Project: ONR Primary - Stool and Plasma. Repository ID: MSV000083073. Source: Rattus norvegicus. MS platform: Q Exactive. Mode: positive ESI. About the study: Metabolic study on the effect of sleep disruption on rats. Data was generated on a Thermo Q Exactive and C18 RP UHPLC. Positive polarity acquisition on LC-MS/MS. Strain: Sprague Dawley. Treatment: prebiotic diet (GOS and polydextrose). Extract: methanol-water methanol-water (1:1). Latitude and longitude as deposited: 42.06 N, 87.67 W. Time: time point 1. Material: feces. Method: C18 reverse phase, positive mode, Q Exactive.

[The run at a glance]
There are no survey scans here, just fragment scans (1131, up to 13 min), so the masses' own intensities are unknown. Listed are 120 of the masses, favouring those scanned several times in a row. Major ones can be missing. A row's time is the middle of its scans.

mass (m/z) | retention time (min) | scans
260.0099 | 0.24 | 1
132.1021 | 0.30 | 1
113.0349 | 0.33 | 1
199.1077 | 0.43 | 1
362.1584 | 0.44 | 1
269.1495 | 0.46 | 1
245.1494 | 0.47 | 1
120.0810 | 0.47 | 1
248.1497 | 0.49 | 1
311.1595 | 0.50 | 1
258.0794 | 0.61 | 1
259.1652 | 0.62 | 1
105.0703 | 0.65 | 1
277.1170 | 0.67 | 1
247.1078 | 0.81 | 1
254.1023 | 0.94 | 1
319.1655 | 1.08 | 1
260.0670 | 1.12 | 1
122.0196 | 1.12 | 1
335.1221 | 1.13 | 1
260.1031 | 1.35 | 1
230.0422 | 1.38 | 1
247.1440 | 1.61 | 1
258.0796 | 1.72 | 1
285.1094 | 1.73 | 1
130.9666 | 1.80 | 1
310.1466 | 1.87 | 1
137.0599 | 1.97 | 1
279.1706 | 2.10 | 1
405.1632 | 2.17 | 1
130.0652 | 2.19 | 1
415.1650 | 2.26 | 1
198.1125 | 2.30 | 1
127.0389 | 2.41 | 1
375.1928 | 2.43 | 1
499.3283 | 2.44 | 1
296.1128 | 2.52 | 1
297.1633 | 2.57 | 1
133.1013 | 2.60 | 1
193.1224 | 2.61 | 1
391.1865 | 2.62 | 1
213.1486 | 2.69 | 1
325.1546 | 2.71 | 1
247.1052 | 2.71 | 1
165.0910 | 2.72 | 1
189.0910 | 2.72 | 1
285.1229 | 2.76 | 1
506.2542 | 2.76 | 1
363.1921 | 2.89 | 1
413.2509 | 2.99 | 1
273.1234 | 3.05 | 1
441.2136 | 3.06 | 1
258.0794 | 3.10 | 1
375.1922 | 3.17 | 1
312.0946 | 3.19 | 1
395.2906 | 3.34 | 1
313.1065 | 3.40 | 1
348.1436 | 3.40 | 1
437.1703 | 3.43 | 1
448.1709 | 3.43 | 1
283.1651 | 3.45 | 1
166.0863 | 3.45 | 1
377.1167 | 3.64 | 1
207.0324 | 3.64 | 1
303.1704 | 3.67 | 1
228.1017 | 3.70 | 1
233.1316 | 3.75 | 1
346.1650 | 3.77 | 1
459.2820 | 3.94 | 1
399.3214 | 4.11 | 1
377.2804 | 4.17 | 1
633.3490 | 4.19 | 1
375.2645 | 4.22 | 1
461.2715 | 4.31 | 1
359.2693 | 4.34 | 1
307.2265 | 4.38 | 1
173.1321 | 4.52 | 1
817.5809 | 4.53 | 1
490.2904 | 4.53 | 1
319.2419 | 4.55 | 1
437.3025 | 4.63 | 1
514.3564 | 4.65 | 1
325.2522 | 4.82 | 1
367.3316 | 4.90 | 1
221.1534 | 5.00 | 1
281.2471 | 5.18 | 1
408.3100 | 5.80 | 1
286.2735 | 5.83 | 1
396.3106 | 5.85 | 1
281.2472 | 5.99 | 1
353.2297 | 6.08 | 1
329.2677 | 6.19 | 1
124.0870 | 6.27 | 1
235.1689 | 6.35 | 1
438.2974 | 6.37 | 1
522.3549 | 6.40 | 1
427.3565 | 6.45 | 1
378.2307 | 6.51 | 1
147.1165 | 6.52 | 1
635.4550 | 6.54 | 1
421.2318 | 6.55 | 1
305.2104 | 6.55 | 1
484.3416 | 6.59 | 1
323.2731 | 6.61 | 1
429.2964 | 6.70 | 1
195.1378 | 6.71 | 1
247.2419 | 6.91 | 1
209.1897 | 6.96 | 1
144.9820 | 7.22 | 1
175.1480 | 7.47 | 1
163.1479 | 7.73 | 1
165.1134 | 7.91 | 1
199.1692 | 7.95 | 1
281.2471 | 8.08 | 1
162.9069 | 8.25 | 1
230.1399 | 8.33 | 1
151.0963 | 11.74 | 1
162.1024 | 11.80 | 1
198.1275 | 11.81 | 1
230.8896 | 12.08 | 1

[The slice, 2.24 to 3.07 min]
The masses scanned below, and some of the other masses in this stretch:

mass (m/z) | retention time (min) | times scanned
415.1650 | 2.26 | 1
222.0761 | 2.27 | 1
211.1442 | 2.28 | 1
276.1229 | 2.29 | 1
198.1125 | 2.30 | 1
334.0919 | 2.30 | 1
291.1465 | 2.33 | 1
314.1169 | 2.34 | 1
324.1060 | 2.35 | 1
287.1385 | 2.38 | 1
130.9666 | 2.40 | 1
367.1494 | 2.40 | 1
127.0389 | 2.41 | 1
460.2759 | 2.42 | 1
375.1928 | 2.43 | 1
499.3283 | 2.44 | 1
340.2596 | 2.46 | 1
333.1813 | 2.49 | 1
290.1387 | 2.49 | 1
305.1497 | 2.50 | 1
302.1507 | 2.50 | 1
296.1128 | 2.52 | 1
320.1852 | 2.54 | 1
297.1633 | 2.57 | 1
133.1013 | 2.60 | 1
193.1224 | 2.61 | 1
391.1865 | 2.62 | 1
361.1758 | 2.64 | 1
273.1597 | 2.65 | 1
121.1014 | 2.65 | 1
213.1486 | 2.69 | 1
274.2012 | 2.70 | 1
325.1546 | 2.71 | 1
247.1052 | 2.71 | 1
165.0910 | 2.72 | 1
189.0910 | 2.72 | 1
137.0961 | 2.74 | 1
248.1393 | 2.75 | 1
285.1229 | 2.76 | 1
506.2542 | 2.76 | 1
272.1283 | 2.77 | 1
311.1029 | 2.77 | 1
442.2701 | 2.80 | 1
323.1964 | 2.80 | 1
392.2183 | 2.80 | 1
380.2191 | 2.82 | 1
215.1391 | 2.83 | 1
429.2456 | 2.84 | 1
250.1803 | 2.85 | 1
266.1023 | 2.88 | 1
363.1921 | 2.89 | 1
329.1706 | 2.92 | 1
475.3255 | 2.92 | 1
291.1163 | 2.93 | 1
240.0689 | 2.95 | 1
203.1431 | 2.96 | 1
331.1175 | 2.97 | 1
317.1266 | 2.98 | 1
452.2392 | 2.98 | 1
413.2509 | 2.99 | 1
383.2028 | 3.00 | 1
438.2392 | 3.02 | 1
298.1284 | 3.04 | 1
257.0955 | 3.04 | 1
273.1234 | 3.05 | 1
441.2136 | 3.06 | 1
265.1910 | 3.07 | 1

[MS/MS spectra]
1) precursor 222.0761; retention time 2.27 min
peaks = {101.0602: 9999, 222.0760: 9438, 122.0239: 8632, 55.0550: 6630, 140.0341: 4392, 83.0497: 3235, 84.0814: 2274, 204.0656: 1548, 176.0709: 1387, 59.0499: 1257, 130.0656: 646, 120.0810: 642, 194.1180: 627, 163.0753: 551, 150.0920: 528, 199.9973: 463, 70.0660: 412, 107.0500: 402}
The ion is C11H12NO4+. Another ion of the same compound would help confirm this. (p = 0.91).
Assigned peaks:
55.0550 C4H7+
59.0499 C3H7O+
70.0660 C4H8N+
83.0497 C5H7O+
101.0602 C5H9O2+
107.0500 C7H7O+
120.0810 C8H10N+
122.0239 C6H4NO2+
130.0656 C9H8N+ (loss of C2H4O4)
140.0341 C6H6NO3+ (loss of C5H6O)
150.0920 C9H12NO+ (loss of C2O3)
163.0753 C10H11O2+ (loss of CHNO2)
176.0709 C10H10NO2+ (loss of CH2O2)
204.0656 C11H10NO3+ (loss of H2O)
222.0760 C11H12NO4+ precursor

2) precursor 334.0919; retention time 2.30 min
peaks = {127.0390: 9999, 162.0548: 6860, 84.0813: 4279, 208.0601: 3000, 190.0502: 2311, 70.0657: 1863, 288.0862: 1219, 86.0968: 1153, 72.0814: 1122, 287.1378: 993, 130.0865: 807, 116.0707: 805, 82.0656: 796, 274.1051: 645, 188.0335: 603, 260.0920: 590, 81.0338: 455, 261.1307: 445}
Formula C16H15NO7 ([M+H]+), rings plus double bonds: 10. No structure assigned.
Assigned peaks:
70.0657 C4H8N+
72.0814 C4H10N+
81.0338 C5H5O+
82.0656 C5H8N+
84.0813 C5H10N+
116.0707 C5H10NO2+
127.0390 C6H7O3+
162.0548 C9H8NO2+
190.0502 C10H8NO3+
208.0601 C10H10NO4+
260.0920 C14H14NO4+ (loss of C2H2O3)

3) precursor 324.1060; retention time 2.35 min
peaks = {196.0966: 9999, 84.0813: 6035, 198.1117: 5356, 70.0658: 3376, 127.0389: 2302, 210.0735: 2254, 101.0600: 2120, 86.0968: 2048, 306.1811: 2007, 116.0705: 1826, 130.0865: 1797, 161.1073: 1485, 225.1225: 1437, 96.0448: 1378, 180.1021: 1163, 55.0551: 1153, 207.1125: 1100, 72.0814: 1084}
Low-mass fragments fit 161.1073 C10H13N2+, 130.0865 C6H12NO2+, 127.0389 C6H7O3+, 116.0705 C5H10NO2+, 101.0600 C5H9O2+, 96.0448 C5H6NO+, 86.0968 C5H12N+, 84.0813 C5H10N+, 72.0814 C4H10N+, 70.0658 C4H8N+.

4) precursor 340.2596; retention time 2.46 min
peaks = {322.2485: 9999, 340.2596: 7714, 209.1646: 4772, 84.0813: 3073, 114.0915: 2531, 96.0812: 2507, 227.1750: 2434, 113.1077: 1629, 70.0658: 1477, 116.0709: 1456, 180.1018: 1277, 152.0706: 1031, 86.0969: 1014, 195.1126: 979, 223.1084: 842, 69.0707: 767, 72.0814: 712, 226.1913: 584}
The ion is C18H34N3O3+. (p = 0.92).
Assigned peaks:
69.0707 C5H9+
70.0658 C4H8N+
72.0814 C4H10N+
84.0813 C5H10N+
86.0969 C5H12N+
96.0812 C6H10N+
113.1077 C6H13N2+
114.0915 C6H12NO+
116.0709 C5H10NO2+
152.0706 C8H10NO2+
180.1018 C10H14NO2+
195.1126 C10H15N2O2+
209.1646 C12H21N2O+
226.1913 C12H24N3O+
227.1750 C12H23N2O2+
322.2485 C18H32N3O2+ (loss of H2O)
340.2596 C18H34N3O3+ precursor

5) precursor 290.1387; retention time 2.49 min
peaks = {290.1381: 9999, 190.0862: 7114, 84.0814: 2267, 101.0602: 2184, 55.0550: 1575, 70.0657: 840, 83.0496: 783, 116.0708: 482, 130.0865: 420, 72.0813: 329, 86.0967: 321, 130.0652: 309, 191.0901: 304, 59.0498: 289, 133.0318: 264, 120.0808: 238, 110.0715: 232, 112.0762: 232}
The ion is C16H20NO4+. (p = 0.99).
Assigned peaks:
55.0550 C4H7+
59.0498 C3H7O+
70.0657 C4H8N+
72.0813 C4H10N+
83.0496 C5H7O+
84.0814 C5H10N+
86.0967 C5H12N+
101.0602 C5H9O2+
116.0708 C5H10NO2+
130.0652 C9H8N+
130.0865 C6H12NO2+
190.0862 C11H12NO2+
290.1381 C16H20NO4+ precursor

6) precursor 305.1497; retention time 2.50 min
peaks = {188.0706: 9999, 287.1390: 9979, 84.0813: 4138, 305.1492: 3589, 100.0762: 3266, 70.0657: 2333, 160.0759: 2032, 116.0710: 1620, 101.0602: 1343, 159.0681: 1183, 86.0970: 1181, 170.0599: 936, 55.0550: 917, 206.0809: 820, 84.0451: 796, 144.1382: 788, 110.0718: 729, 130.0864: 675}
Best formula C16H20N2O4 as [M+H]+; not identified further.
Assigned peaks:
55.0550 C4H7+
70.0657 C4H8N+
84.0451 C4H6NO+
84.0813 C5H10N+
86.0970 C5H12N+
100.0762 C5H10NO+
101.0602 C5H9O2+
116.0710 C5H10NO2+
130.0864 C6H12NO2+
159.0681 C10H9NO+•
160.0759 C10H10NO+
170.0599 C11H8NO+
188.0706 C11H10NO2+
206.0809 C11H12NO3+ (loss of C5H9NO)
287.1390 C16H19N2O3+ (loss of H2O)
305.1492 C16H21N2O4+ precursor

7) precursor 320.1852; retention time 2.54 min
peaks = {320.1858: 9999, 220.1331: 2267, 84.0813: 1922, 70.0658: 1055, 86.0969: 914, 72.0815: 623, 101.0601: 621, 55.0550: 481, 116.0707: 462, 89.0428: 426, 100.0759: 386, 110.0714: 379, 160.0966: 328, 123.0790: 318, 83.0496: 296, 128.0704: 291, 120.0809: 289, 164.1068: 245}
The ion is C18H26NO4+. (p = 0.94).
Assigned peaks:
55.0550 C4H7+
70.0658 C4H8N+
72.0815 C4H10N+
83.0496 C5H7O+
84.0813 C5H10N+
86.0969 C5H12N+
100.0759 C5H10NO+
101.0601 C5H9O2+
116.0707 C5H10NO2+
120.0809 C8H10N+
128.0704 C6H10NO2+
160.0966 C7H14NO3+
164.1068 C10H14NO+
220.1331 C13H18NO2+
320.1858 C18H26NO4+ precursor

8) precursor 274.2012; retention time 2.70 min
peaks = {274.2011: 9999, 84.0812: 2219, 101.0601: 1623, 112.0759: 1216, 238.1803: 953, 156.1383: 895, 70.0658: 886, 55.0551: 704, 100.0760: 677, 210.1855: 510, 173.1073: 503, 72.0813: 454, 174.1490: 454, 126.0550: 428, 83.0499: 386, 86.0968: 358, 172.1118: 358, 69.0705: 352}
Likely formula C14H27NO4 ([M+H]+, ion C14H28NO4+). (p = 0.95). Likely class: Fatty Acyls.
Assigned peaks:
55.0551 C4H7+
69.0705 C5H9+
70.0658 C4H8N+
72.0813 C4H10N+
83.0499 C5H7O+
84.0812 C5H10N+
86.0968 C5H12N+
100.0760 C5H10NO+
101.0601 C5H9O2+
112.0759 C6H10NO+
126.0550 C6H8NO2+
156.1383 C9H18NO+
172.1118 C12H14N+
174.1490 C9H20NO2+
210.1855 C13H24NO+ (loss of CH2O2 + H2O)
238.1803 C14H24NO2+ (loss of 2 H2O)
274.2011 C14H28NO4+ precursor
Candidates for C14H27NO4 [M+H]+, with the chance of each:
O=C(O)CCCCCCCCNCCCCC(=O)O (in silico): 19%
something else: 81%

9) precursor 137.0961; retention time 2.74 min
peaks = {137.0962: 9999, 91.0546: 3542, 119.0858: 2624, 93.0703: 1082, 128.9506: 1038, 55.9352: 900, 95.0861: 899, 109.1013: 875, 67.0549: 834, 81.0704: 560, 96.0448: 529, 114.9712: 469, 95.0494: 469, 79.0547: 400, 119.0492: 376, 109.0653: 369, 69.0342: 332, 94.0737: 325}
The ion is C9H13O+. (p = 1.00).
Assigned peaks:
67.0549 C5H7+ (loss of C4H6O)
69.0342 C4H5O+ (loss of C5H8)
79.0547 C6H7+ (loss of C3H6O)
81.0704 C6H9+ (loss of C3H4O)
91.0546 C7H7+ (loss of C2H6O)
93.0703 C7H9+ (loss of C2H4O)
95.0494 C6H7O+ (loss of C3H6)
95.0861 C7H11+ (loss of C2H2O)
109.0653 C7H9O+ (loss of C2H4)
109.1013 C8H13+ (loss of CO)
119.0858 C9H11+ (loss of H2O)
137.0962 C9H13O+ precursor

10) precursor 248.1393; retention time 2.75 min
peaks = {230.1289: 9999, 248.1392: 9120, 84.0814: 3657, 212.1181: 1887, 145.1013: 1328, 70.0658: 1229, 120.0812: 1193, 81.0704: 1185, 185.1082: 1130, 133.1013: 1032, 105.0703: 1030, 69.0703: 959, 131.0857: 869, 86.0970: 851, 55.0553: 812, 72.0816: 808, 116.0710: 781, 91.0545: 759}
Best ion formula, uncertain: C13H18N3O2+. (p = 0.53).
Assigned peaks:
55.0553 C4H7+
69.0703 C5H9+
70.0658 C4H8N+
72.0816 C4H10N+
81.0704 C6H9+
84.0814 C5H10N+
86.0970 C5H12N+
91.0545 C7H7+
105.0703 C8H9+
116.0710 C5H10NO2+
120.0812 C8H10N+
131.0857 C10H11+
133.1013 C10H13+
145.1013 C11H13+
185.1082 C12H13N2+ (loss of CH5NO2)
212.1181 C13H14N3+ (loss of 2 H2O)
230.1289 C13H16N3O+ (loss of H2O)
248.1392 C13H18N3O2+ precursor

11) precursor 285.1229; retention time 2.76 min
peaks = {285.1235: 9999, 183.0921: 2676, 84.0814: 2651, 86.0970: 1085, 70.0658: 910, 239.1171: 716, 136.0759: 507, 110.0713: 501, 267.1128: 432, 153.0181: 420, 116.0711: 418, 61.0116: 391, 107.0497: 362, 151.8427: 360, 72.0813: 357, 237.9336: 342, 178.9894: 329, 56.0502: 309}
Best ion formula, uncertain: C16H17N2O3+. (p = 0.83).
Assigned peaks:
56.0502 C3H6N+
70.0658 C4H8N+
72.0813 C4H10N+
84.0814 C5H10N+
107.0497 C7H7O+
116.0711 C5H10NO2+
136.0759 C8H10NO+
183.0921 C12H11N2+
267.1128 C16H15N2O2+ (loss of H2O)
285.1235 C16H17N2O3+ precursor

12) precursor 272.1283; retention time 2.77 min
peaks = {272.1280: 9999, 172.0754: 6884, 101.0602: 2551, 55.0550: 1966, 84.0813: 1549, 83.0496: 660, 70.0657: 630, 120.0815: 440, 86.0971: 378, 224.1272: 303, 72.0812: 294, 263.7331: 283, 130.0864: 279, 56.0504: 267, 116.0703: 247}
The ion is C16H18NO3+. (p = 1.00).
Assigned peaks:
55.0550 C4H7+
70.0657 C4H8N+
72.0812 C4H10N+
83.0496 C5H7O+
84.0813 C5H10N+
86.0971 C5H12N+
101.0602 C5H9O2+
120.0815 C8H10N+
130.0864 C6H12NO2+
172.0754 C11H10NO+
272.1280 C16H18NO3+ precursor

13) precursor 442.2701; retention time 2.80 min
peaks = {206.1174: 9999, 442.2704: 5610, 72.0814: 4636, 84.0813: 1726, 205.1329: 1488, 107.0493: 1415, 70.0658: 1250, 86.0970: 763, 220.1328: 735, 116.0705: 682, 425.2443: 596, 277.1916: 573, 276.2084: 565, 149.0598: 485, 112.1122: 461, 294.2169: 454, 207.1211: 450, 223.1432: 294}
Likely formula C25H35N3O4 ([M+H]+, ion C25H36N3O4+). (p = 0.96).
Assigned peaks:
70.0658 C4H8N+
72.0814 C4H10N+
84.0813 C5H10N+
86.0970 C5H12N+
107.0493 C7H7O+
112.1122 C7H14N+
116.0705 C5H10NO2+
149.0598 C9H9O2+
206.1174 C12H16NO2+
220.1328 C13H18NO2+
276.2084 C16H26N3O+
277.1916 C16H25N2O2+
425.2443 C25H33N2O4+ (loss of NH3)
442.2704 C25H36N3O4+ precursor
Candidates for C25H35N3O4 [M+H]+, with the chance of each:
NCCCCN(CCCNC(=O)CCc1ccc(O)cc1)C(=O)CCc1ccc(O)cc1 (in silico): 17%
O=C(CCc1ccc(O)cc1)NCCCCNCCCNC(=O)CCc1ccc(O)cc1 (in silico): 3%
something else: 80%

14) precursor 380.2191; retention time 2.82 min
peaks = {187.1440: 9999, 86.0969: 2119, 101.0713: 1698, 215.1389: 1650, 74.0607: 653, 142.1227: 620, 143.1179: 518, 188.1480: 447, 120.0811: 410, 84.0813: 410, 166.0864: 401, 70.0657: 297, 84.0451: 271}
Likely formula C19H29N3O5 ([M+H]+, ion C19H30N3O5+). (p = 1.00). Likely class: Polypeptides.
Assigned peaks:
74.0607 C3H8NO+
84.0813 C5H10N+
86.0969 C5H12N+
101.0713 C4H9N2O+
120.0811 C8H10N+
142.1227 C8H16NO+
143.1179 C7H15N2O+
166.0864 C9H12NO2+
187.1440 C9H19N2O2+
215.1389 C10H19N2O3+
Candidates for C19H29N3O5 [M+H]+, with the chance of each:
Thr-Ile-Phe, CCC(C)C(NC(=O)C(N)C(C)O)C(=O)NC(Cc1ccccc1)C(=O)O: 44%
Thr-Leu-Phe, CC(C)CC(NC(=O)C(N)C(C)O)C(=O)NC(Cc1ccccc1)C(=O)O: 7%
something else: 49%

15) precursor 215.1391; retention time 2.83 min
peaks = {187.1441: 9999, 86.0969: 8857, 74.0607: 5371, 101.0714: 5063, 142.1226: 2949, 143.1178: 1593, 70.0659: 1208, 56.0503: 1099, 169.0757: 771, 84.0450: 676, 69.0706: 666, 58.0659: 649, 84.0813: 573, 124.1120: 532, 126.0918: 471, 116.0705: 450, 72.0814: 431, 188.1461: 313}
The ion is C10H19N2O3+. (p = 0.96).
Assigned peaks:
56.0503 C3H6N+
58.0659 C3H8N+
69.0706 C5H9+
70.0659 C4H8N+
72.0814 C4H10N+
74.0607 C3H8NO+
84.0450 C4H6NO+
84.0813 C5H10N+
86.0969 C5H12N+
101.0714 C4H9N2O+
116.0705 C5H10NO2+ (loss of C5H9NO)
124.1120 C8H14N+ (loss of C2H5NO3)
126.0918 C7H12NO+ (loss of C3H7NO2)
142.1226 C8H16NO+ (loss of C2H3NO2)
143.1178 C7H15N2O+ (loss of C3H4O2)
187.1441 C9H19N2O2+ (loss of CO)

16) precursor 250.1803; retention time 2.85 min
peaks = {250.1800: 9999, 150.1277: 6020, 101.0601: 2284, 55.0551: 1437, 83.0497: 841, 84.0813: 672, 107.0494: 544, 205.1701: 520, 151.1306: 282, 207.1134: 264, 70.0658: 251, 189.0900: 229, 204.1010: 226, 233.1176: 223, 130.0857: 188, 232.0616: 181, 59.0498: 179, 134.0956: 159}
The ion is C15H24NO2+. (p = 0.99).
Assigned peaks:
55.0551 C4H7+
70.0658 C4H8N+
83.0497 C5H7O+
84.0813 C5H10N+
101.0601 C5H9O2+
107.0494 C7H7O+
150.1277 C10H16N+
250.1800 C15H24NO2+ precursor

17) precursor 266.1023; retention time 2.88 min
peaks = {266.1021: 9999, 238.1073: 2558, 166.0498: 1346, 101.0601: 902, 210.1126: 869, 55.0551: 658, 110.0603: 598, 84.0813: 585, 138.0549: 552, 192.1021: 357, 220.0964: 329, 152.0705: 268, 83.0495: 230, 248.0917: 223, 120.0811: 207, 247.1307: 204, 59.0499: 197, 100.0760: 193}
The ion is C13H16NO5+. (p = 0.92).
Assigned peaks:
55.0551 C4H7+
59.0499 C3H7O+
83.0495 C5H7O+
84.0813 C5H10N+
100.0760 C5H10NO+
101.0601 C5H9O2+
110.0603 C6H8NO+
120.0811 C8H10N+
138.0549 C7H8NO2+
152.0705 C8H10NO2+
166.0498 C8H8NO3+
192.1021 C11H14NO2+ (loss of C2H2O3)
210.1126 C11H16NO3+ (loss of C2O2)
220.0964 C12H14NO3+ (loss of CH2O2)
238.1073 C12H16NO4+ (loss of CO)
248.0917 C13H14NO4+ (loss of H2O)
266.1021 C13H16NO5+ precursor

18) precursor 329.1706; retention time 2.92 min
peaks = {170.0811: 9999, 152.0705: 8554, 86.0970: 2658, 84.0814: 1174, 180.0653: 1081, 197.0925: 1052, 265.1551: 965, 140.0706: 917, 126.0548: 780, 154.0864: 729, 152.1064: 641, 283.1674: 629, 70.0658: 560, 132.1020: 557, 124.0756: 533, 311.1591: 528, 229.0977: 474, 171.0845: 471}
Likely formula C15H24N2O6 ([M+H]+, ion C15H25N2O6+). (p = 0.88). Likely class: Carboxylic acids and derivatives.
Assigned peaks:
70.0658 C4H8N+
84.0814 C5H10N+
86.0970 C5H12N+
124.0756 C7H10NO+
126.0548 C6H8NO2+
132.1020 C6H14NO2+
140.0706 C7H10NO2+
152.0705 C8H10NO2+
152.1064 C9H14NO+
154.0864 C8H12NO2+
170.0811 C8H12NO3+
180.0653 C9H10NO3+
197.0925 C9H13N2O3+
229.0977 C13H13N2O2+
265.1551 C14H21N2O3+ (loss of CH2O2 + H2O)

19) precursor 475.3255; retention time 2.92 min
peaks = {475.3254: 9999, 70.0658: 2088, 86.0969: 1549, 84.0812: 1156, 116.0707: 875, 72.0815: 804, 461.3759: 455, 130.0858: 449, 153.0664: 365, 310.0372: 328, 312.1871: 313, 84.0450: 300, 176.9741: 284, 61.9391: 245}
Low-mass fragments fit 153.0664 C7H9N2O2+, 116.0707 C5H10NO2+, 86.0969 C5H12N+, 84.0812 C5H10N+, 84.0450 C4H6NO+, 72.0815 C4H10N+, 70.0658 C4H8N+.

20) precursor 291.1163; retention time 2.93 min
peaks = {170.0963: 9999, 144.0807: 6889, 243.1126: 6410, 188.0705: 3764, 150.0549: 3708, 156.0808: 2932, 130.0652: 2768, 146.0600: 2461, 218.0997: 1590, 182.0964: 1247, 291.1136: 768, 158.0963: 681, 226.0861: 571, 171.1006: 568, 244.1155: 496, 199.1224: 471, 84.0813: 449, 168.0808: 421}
Likely formula C15H18N2O2S ([M+H]+, ion C15H19N2O2S+). (p = 0.92).
Assigned peaks:
84.0813 C5H10N+
130.0652 C9H8N+
144.0807 C10H10N+
146.0600 C9H8NO+
150.0549 C8H8NO2+
156.0808 C11H10N+
158.0963 C11H12N+
168.0808 C12H10N+
170.0963 C12H12N+
182.0964 C13H12N+
188.0705 C11H10NO2+
218.0997 C13H16NS+ (loss of C2H3NO2)
226.0861 C14H12NO2+
243.1126 C14H15N2O2+ (loss of CH4S)
291.1136 C15H19N2O2S+ precursor
Candidates for C15H18N2O2S [M+H]+, with the chance of each:
CSCCC1NC(C(=O)O)Cc2c1[nH]c1ccccc21 (in silico): 19%
something else: 81%

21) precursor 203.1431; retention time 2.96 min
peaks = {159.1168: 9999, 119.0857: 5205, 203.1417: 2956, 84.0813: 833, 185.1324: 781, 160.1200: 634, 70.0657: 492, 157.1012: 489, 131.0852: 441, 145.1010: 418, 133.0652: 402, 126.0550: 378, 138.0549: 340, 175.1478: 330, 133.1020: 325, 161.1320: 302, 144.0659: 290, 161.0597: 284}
The ion is C14H19O+. (p = 0.99).
Assigned peaks:
119.0857 C9H11+ (loss of C5H8O)
131.0852 C10H11+ (loss of C4H8O)
133.0652 C9H9O+ (loss of C5H10)
145.1010 C11H13+ (loss of C3H6O)
157.1012 C12H13+ (loss of C2H6O)
159.1168 C12H15+ (loss of C2H4O)
185.1324 C14H17+ (loss of H2O)
203.1417 C14H19O+ precursor

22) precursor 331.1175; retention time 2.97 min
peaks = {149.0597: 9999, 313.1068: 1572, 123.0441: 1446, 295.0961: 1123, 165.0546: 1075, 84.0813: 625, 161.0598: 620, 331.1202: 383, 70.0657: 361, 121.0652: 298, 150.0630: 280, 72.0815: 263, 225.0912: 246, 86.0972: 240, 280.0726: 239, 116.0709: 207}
Likely formula C18H18O6 ([M+H]+, ion C18H19O6+). (p = 0.98). Likely class: Furanoid lignans.
Assigned peaks:
123.0441 C7H7O2+
149.0597 C9H9O2+
161.0598 C10H9O2+
165.0546 C9H9O3+
295.0961 C18H15O4+ (loss of 2 H2O)
313.1068 C18H17O5+ (loss of H2O)
331.1202 C18H19O6+ precursor
Candidates for C18H18O6 [M+H]+, with the chance of each:
3,4-bis[(3,4-dihydroxyphenyl)methyl]oxolan-2-one, O=C1OCC(Cc2ccc(O)c(O)c2)C1Cc1ccc(O)c(O)c1: 13%
O=C1OCC(Cc2cc(O)cc(O)c2)C1Cc1cc(O)cc(O)c1 (in silico): 6%
something else: 81%

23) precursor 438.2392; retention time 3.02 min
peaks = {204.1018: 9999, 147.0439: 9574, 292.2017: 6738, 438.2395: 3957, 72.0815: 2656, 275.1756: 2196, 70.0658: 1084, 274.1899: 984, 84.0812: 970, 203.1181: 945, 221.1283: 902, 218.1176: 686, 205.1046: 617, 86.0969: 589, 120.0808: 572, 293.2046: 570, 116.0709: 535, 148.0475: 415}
Formula C25H31N3O4, ion [M+H]+. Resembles Dicoumaroyl Spermidine (O=C(C=Cc1ccc(O)cc1)NCCCCNCCCNC(=O)C=Cc1ccc(O)cc1) but not peak for peak; possibly an isomer.
Assigned peaks:
72.0815 C4H10N+
147.0439 C9H7O2+
203.1181 C12H15N2O+
204.1018 C12H14NO2+
221.1283 C12H17N2O2+
275.1756 C16H23N2O2+
292.2017 C16H26N3O2+
438.2395 C25H32N3O4+ precursor

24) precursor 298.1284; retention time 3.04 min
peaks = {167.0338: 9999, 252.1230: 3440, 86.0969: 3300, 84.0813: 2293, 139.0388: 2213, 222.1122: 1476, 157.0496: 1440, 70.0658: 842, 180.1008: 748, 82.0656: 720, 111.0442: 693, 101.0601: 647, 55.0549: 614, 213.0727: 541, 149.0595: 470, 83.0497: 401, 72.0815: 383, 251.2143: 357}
Likely formula C14H19NO6 ([M+H]+, ion C14H20NO6+). (p = 0.93). Likely class: Carboxylic acids and derivatives.
Assigned peaks:
55.0549 C4H7+
70.0658 C4H8N+
82.0656 C5H8N+
83.0497 C5H7O+
84.0813 C5H10N+
86.0969 C5H12N+
101.0601 C5H9O2+
111.0442 C6H7O2+
139.0388 C7H7O3+
149.0595 C9H9O2+
157.0496 C7H9O4+
167.0338 C8H7O4+
222.1122 C12H16NO3+ (loss of C2H4O3)
252.1230 C13H18NO4+ (loss of CH2O2)

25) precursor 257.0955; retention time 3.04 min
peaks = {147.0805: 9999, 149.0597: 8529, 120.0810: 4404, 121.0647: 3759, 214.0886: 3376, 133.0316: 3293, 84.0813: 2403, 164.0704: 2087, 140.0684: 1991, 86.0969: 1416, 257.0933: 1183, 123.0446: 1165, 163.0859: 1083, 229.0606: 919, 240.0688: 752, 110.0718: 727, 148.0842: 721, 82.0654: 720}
Best ion formula, uncertain: C11H17N2O3S+. (p = 0.53).
Assigned peaks:
82.0654 C5H8N+
84.0813 C5H10N+
86.0969 C5H12N+
120.0810 C8H10N+
121.0647 C8H9O+
123.0446 C7H7O2+
133.0316 C5H9O2S+
147.0805 C10H11O+
149.0597 C9H9O2+
164.0704 C9H10NO2+ (loss of C2H7NOS)
240.0688 C11H14NO3S+ (loss of NH3)
257.0933 C11H17N2O3S+ precursor

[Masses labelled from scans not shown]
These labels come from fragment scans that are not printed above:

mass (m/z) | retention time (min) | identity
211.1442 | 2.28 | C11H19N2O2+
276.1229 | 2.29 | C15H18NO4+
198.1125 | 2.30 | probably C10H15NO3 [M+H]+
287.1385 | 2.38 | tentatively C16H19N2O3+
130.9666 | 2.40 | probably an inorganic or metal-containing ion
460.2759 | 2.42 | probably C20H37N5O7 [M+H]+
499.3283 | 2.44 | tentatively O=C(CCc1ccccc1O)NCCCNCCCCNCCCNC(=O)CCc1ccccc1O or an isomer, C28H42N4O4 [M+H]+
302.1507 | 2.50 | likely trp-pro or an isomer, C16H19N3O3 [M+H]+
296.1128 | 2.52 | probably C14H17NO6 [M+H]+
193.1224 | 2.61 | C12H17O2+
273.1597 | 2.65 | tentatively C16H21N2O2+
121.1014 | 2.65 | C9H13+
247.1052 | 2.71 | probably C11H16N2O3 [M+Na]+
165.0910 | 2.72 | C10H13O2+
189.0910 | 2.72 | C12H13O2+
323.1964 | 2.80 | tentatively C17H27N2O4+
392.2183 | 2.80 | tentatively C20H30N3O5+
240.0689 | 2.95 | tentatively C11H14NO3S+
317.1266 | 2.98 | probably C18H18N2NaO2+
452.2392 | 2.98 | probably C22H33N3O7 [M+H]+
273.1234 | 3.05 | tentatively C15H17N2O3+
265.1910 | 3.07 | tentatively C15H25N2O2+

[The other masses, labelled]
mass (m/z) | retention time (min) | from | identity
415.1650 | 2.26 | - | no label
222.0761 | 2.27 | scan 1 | probably C11H12NO4+
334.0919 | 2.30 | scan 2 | probably C16H15NO7 [M+H]+
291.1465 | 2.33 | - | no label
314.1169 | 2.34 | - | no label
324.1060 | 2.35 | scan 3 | no label
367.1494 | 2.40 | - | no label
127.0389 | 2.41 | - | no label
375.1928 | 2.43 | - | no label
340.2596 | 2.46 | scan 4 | C18H34N3O3+
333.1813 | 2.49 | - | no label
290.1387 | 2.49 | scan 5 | C16H20NO4+
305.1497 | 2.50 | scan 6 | probably C16H20N2O4 [M+H]+
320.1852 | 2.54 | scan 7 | C18H26NO4+
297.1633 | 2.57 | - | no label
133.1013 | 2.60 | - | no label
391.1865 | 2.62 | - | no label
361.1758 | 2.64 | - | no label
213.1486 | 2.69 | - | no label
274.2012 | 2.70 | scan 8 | probably C14H27NO4 [M+H]+
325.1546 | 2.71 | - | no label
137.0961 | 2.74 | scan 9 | C9H13O+
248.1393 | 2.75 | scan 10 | tentatively C13H18N3O2+
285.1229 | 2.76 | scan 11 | tentatively C16H17N2O3+
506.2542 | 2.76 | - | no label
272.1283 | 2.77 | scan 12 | C16H18NO3+
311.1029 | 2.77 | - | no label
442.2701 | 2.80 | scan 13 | probably C25H35N3O4 [M+H]+
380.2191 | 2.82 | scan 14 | probably C19H29N3O5 [M+H]+
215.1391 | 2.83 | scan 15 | C10H19N2O3+
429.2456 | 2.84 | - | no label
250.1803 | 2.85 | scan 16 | C15H24NO2+
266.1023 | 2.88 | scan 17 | C13H16NO5+
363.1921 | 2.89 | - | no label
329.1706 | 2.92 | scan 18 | probably C15H24N2O6 [M+H]+
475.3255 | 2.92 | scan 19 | no label
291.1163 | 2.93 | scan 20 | probably C15H18N2O2S [M+H]+
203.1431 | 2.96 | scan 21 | C14H19O+
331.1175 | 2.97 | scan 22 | probably C18H18O6 [M+H]+
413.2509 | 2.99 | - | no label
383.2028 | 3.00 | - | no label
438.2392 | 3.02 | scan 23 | tentatively Dicoumaroyl Spermidine or an isomer, C25H31N3O4 [M+H]+
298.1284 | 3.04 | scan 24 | probably C14H19NO6 [M+H]+
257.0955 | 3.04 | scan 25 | tentatively C11H17N2O3S+
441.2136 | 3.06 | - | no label